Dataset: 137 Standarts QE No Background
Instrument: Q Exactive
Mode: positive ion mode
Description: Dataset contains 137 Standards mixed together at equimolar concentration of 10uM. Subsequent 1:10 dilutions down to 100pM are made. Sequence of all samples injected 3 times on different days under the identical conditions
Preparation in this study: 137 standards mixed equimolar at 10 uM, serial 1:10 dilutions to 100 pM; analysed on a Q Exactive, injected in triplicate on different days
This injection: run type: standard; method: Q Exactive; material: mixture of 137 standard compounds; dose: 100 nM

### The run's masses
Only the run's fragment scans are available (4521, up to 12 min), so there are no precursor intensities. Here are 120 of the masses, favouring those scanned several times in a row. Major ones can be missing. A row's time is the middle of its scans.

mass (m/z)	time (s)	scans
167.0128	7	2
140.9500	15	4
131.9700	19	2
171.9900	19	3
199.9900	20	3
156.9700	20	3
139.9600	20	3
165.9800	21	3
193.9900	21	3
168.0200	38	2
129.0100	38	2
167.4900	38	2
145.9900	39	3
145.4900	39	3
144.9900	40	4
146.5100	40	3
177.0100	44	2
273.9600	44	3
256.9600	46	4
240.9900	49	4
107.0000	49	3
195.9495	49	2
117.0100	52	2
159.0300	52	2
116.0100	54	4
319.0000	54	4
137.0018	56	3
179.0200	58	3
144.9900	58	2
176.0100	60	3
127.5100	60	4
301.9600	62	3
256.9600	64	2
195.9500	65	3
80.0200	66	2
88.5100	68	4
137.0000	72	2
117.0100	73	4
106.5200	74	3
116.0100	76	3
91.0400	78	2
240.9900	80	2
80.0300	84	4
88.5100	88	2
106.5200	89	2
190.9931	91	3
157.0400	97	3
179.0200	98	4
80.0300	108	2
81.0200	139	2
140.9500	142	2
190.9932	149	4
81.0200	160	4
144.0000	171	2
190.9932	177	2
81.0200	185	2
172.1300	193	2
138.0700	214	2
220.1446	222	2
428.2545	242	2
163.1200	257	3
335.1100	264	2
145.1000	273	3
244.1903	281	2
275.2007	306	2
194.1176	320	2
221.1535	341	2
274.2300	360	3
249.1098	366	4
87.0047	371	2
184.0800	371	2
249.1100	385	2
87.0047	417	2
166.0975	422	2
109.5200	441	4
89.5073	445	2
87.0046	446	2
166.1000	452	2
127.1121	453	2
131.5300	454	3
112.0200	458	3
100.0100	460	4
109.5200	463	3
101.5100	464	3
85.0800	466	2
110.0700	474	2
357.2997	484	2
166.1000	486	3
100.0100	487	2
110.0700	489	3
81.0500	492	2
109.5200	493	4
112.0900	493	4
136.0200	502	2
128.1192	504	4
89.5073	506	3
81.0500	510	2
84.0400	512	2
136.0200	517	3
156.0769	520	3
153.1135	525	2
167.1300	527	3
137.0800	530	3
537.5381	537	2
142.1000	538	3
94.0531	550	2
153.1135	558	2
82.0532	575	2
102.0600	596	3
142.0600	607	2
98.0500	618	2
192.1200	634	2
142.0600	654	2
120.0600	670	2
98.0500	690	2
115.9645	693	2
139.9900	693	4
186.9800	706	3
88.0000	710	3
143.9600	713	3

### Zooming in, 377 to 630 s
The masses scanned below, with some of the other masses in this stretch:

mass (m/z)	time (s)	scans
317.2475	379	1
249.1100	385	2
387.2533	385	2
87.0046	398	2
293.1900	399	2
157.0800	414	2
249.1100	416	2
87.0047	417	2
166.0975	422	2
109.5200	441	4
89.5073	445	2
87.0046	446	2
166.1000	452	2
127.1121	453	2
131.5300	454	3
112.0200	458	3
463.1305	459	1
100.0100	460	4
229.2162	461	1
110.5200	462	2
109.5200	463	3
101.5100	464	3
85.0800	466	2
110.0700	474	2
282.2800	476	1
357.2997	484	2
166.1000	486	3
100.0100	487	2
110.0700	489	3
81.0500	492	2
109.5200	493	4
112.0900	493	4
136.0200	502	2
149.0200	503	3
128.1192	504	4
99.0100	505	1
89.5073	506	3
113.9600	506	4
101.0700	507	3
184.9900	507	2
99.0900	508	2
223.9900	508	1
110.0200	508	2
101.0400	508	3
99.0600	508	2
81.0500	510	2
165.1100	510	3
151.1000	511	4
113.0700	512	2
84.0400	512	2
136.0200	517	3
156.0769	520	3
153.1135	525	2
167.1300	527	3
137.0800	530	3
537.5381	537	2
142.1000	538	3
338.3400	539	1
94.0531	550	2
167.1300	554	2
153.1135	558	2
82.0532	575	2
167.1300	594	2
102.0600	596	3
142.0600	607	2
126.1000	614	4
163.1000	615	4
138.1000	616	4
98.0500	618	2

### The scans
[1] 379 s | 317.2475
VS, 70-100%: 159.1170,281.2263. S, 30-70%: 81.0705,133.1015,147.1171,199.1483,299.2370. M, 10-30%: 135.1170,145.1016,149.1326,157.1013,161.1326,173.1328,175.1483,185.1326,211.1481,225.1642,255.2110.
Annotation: Neutral formula C21H32O2 ([M+H]+); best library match pregnenolone, SMILES CC(=O)C1CCC2C3CC=C4CC(O)CCC4(C)C3CCC12C. A positional isomer or stereoisomer could give the same spectrum.
Peaks:
  81.0705 C6H9+
  133.1015 C10H13+
  135.1170 C10H15+
  145.1016 C11H13+
  147.1171 C11H15+
  149.1326 C11H17+
  157.1013 C12H13+
  159.1170 C12H15+
  161.1326 C12H17+
  173.1328 C13H17+
  175.1483 C13H19+
  185.1326 C14H17+
  199.1483 C15H19+
  255.2110 C19H27+ loss of C2H6O2
  281.2263 C21H29+ loss of 2 H2O
  299.2370 C21H31O+ loss of H2O

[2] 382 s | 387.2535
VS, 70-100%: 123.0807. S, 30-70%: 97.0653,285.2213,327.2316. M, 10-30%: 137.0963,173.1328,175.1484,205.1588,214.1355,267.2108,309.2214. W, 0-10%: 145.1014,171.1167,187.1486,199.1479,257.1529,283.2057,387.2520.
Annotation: Medroxyprogesterone acetate, C24H34O4, [M+H]+, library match (level 2). SMILES CC(=O)OC1(C(C)=O)CCC2C3CC(C)C4=CC(=O)CCC4(C)C3CCC21C.
Peaks:
  97.0653 C6H9O+
  123.0807 C8H11O+
  137.0963 C9H13O+
  145.1014 C11H13+
  171.1167 C13H15+
  173.1328 C13H17+
  175.1484 C13H19+
  187.1486 C14H19+
  199.1479 C15H19+
  205.1588 C14H21O+
  257.1529 C17H21O2+
  267.2108 C20H27+
  283.2057 C20H27O+
  285.2213 C20H29O+
  309.2214 C22H29O+ loss of C2H6O3
  327.2316 C22H31O2+ from *C1(C(C)=O)CCC2C3CC(C)C4=CC(=O)CCC4(C)C3CCC21C
  387.2520 precursor

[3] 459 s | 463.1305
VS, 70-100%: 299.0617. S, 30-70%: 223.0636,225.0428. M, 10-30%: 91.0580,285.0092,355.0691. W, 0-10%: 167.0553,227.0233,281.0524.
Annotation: [M+H-2H2O]+ of C23H25F3N2O5S; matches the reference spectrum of CC1CN(c2ccc(OC(F)(F)F)cc2)CC(C)N1S(=O)(=O)c1cccc2c1CC(C(=O)O)C2.
Peaks:
  91.0580 C4H11S+
  167.0553 C6H12FO2S+

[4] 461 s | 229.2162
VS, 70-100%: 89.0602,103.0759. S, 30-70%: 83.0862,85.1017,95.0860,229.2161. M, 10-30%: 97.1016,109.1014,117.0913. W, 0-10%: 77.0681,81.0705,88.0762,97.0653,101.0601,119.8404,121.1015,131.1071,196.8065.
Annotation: Lipid FA 14:0 (C14H28O2, [M+H]+), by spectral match.
Peaks:
  81.0705 C6H9+
  83.0862 C6H11+
  85.1017 C6H13+
  95.0860 C7H11+
  97.0653 C6H9O+
  97.1016 C7H13+
  101.0601 C5H9O2+
  103.0759 C5H11O2+
  109.1014 C8H13+
  117.0913 C6H13O2+
  121.1015 C9H13+
  131.1071 C7H15O2+ loss of C7H14
  229.2161 precursor

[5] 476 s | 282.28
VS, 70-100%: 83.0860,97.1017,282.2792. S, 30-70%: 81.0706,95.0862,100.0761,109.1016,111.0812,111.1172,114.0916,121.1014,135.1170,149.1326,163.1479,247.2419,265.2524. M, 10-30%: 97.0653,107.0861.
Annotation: FA 18:1 amide, C18H35NO, [M+H]+ (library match).
Peaks:
  81.0706 C6H9+
  83.0860 C6H11+
  95.0862 C7H11+
  97.0653 C6H9O+
  97.1017 C7H13+
  100.0761 C5H10NO+
  107.0861 C8H11+
  109.1016 C8H13+
  111.0812 C7H11O+
  111.1172 C8H15+
  114.0916 C6H12NO+
  121.1014 C9H13+
  135.1170 C10H15+
  149.1326 C11H17+
  247.2419 C18H31+ loss of H2O + NH3
  265.2524 C18H33O+ loss of NH3
  282.2792 precursor

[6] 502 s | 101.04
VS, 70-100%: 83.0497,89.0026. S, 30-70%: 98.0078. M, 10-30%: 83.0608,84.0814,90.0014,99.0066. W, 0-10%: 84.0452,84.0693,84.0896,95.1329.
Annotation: No formula scored well. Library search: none.

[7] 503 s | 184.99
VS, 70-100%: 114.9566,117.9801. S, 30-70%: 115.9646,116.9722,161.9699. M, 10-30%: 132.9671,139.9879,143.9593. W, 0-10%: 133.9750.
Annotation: Likely inorganic or metal-containing ion. Confidence 0.80.

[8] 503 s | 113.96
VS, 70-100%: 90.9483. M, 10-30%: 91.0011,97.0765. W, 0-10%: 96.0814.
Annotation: No formula scored well. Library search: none.

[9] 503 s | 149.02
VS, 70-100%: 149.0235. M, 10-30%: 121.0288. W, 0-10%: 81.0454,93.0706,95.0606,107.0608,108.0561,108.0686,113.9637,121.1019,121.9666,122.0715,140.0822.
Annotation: No formula scored well. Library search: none.

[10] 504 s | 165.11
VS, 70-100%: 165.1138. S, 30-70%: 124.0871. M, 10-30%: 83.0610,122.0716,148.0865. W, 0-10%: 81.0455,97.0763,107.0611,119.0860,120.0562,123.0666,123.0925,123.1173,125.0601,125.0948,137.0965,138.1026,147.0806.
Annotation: Fragments with one fitting formula: 97.0763 C5H9N2+, 83.0610 C4H7N2+. No formula scored well. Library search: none.

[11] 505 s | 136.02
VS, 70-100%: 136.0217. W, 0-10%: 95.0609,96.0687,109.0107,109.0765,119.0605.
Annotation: No formula scored well. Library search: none.

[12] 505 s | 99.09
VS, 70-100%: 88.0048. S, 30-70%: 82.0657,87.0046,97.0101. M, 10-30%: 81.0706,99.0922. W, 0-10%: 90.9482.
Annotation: No formula scored well. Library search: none.

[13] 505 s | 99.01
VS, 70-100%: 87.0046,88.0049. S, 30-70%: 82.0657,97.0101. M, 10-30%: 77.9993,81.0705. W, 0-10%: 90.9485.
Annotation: No formula scored well. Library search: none.

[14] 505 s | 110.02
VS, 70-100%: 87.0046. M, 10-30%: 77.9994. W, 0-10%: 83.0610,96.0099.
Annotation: Likely inorganic or metal-containing ion. This scan alone may not settle the call. Confidence 0.90.

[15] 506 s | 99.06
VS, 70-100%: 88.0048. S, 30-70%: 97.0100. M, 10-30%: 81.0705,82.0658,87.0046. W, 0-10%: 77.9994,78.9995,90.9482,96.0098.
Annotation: No formula scored well. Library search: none.

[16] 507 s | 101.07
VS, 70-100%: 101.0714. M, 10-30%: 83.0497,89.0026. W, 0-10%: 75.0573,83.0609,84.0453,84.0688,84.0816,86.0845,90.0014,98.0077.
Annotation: Fragments with one fitting formula: 84.0453 C4H6NO+, 83.0609 C4H7N2+. No formula scored well. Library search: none.

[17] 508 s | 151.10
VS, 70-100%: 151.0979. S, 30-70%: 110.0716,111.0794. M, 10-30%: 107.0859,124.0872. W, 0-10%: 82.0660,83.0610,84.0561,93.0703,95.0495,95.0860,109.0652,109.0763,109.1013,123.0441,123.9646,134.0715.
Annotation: Fragments with one fitting formula: 109.1013 C8H13+, 109.0763 C6H9N2+, 107.0859 C8H11+, 95.0860 C7H11+, 93.0703 C7H9+, 83.0610 C4H7N2+. No formula scored well. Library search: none.

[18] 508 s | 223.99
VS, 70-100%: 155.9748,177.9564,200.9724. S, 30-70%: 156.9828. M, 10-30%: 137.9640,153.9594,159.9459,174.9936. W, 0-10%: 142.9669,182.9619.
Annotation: Likely inorganic or metal-containing ion. Confidence 0.80.

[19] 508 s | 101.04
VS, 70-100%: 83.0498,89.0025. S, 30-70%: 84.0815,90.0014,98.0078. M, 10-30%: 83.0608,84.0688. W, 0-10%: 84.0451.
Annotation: No formula scored well. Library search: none.

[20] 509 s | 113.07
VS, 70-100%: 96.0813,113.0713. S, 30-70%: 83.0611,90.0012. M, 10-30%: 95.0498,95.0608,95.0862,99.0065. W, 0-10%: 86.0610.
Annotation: Fragments with one fitting formula: 95.0608 C5H7N2+, 83.0611 C4H7N2+. No formula scored well. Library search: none.

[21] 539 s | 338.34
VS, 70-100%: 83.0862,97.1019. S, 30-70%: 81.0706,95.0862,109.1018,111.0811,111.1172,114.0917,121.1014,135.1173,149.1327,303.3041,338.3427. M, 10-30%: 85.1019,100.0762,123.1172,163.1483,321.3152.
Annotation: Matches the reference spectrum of FA 22:1 amide: C22H43NO, ion [M+H]+. Double-bond position and branching are not determined.
Peaks:
  81.0706 C6H9+
  83.0862 C6H11+
  85.1019 C6H13+
  95.0862 C7H11+
  97.1019 C7H13+
  100.0762 C5H10NO+
  109.1018 C8H13+
  111.0811 C7H11O+
  111.1172 C8H15+
  114.0917 C6H12NO+
  121.1014 C9H13+
  123.1172 C9H15+
  135.1173 C10H15+
  149.1327 C11H17+
  163.1483 C12H19+
  303.3041 C22H39+ loss of H2O + NH3
  321.3152 C22H41O+ loss of NH3
  338.3427 precursor

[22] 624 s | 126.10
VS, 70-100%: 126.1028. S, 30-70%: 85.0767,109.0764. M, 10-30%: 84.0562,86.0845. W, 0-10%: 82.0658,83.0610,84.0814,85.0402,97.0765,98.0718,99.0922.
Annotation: No formula scored well. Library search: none.

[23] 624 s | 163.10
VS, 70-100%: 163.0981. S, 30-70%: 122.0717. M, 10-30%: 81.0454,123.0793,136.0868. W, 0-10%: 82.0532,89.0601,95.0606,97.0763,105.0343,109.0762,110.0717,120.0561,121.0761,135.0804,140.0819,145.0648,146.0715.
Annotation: Fragments with one fitting formula: 95.0606 C5H7N2+, 81.0454 C4H5N2+. No formula scored well. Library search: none.

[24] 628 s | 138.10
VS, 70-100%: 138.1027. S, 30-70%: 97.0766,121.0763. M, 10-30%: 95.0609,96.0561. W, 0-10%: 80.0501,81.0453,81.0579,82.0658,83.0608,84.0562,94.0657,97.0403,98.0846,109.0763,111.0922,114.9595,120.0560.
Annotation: No formula scored well. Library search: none.

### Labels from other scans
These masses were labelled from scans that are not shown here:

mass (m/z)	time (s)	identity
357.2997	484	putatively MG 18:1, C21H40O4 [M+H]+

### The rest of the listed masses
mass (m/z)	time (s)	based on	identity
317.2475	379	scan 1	putatively pregnenolone, C21H32O2 [M+H]+
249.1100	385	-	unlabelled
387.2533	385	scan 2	putatively Medroxyprogesterone acetate, C24H34O4 [M+H]+
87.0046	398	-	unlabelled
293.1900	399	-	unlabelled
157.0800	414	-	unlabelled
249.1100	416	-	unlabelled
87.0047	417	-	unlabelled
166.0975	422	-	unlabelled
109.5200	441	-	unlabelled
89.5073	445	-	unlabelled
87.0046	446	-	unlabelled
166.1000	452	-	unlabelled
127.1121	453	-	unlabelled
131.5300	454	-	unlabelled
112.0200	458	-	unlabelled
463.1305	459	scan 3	putatively CC1CN(c2ccc(OC(F)(F)F)cc2)CC(C)N1S(=O)(=O)c1cccc2c1CC(C(=O)O)C2, C23H25F3N2O5S [M+H-2H2O]+
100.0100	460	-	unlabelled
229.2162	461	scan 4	putatively FA 14:0, C14H28O2 [M+H]+
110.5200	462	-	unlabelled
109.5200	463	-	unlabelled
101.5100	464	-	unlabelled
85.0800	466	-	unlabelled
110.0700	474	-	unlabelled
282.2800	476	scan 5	putatively FA 18:1 amide, C18H35NO [M+H]+, usually a lab contaminant
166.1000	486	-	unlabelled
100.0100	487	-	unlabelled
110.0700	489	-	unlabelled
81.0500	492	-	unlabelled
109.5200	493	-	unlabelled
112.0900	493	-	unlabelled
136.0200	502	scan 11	unlabelled
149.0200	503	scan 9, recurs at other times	unlabelled (perhaps background, or a peak's tail)
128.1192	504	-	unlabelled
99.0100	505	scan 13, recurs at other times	unlabelled (perhaps background, or a peak's tail)
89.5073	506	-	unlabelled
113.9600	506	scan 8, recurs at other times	unlabelled (perhaps background, or a peak's tail)
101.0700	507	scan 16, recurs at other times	unlabelled (perhaps background, or a peak's tail)
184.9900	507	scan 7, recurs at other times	probably an inorganic or metal-containing ion (perhaps background, or a peak's tail)
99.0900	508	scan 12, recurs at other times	unlabelled (perhaps background, or a peak's tail)
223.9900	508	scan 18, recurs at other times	probably an inorganic or metal-containing ion (perhaps background, or a peak's tail)
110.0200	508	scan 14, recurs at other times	probably an inorganic or metal-containing ion (perhaps background, or a peak's tail)
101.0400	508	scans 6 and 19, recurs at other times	unlabelled (perhaps background, or a peak's tail)
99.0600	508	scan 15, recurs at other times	unlabelled (perhaps background, or a peak's tail)
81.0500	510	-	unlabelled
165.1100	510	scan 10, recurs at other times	unlabelled (perhaps background, or a peak's tail)
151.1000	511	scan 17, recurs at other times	unlabelled (perhaps background, or a peak's tail)
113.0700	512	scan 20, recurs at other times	unlabelled (perhaps background, or a peak's tail)
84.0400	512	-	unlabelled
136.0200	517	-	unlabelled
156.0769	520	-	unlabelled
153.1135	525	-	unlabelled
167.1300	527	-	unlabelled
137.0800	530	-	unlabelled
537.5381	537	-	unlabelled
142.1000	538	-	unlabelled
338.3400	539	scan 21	putatively FA 22:1 amide, C22H43NO [M+H]+, usually a lab contaminant
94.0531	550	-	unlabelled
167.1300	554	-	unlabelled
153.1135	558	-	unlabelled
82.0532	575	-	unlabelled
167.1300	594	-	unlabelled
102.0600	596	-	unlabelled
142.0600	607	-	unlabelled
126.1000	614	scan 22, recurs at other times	unlabelled (perhaps background, or a peak's tail)
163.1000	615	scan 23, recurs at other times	unlabelled (perhaps background, or a peak's tail)
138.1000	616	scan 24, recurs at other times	unlabelled (perhaps background, or a peak's tail)
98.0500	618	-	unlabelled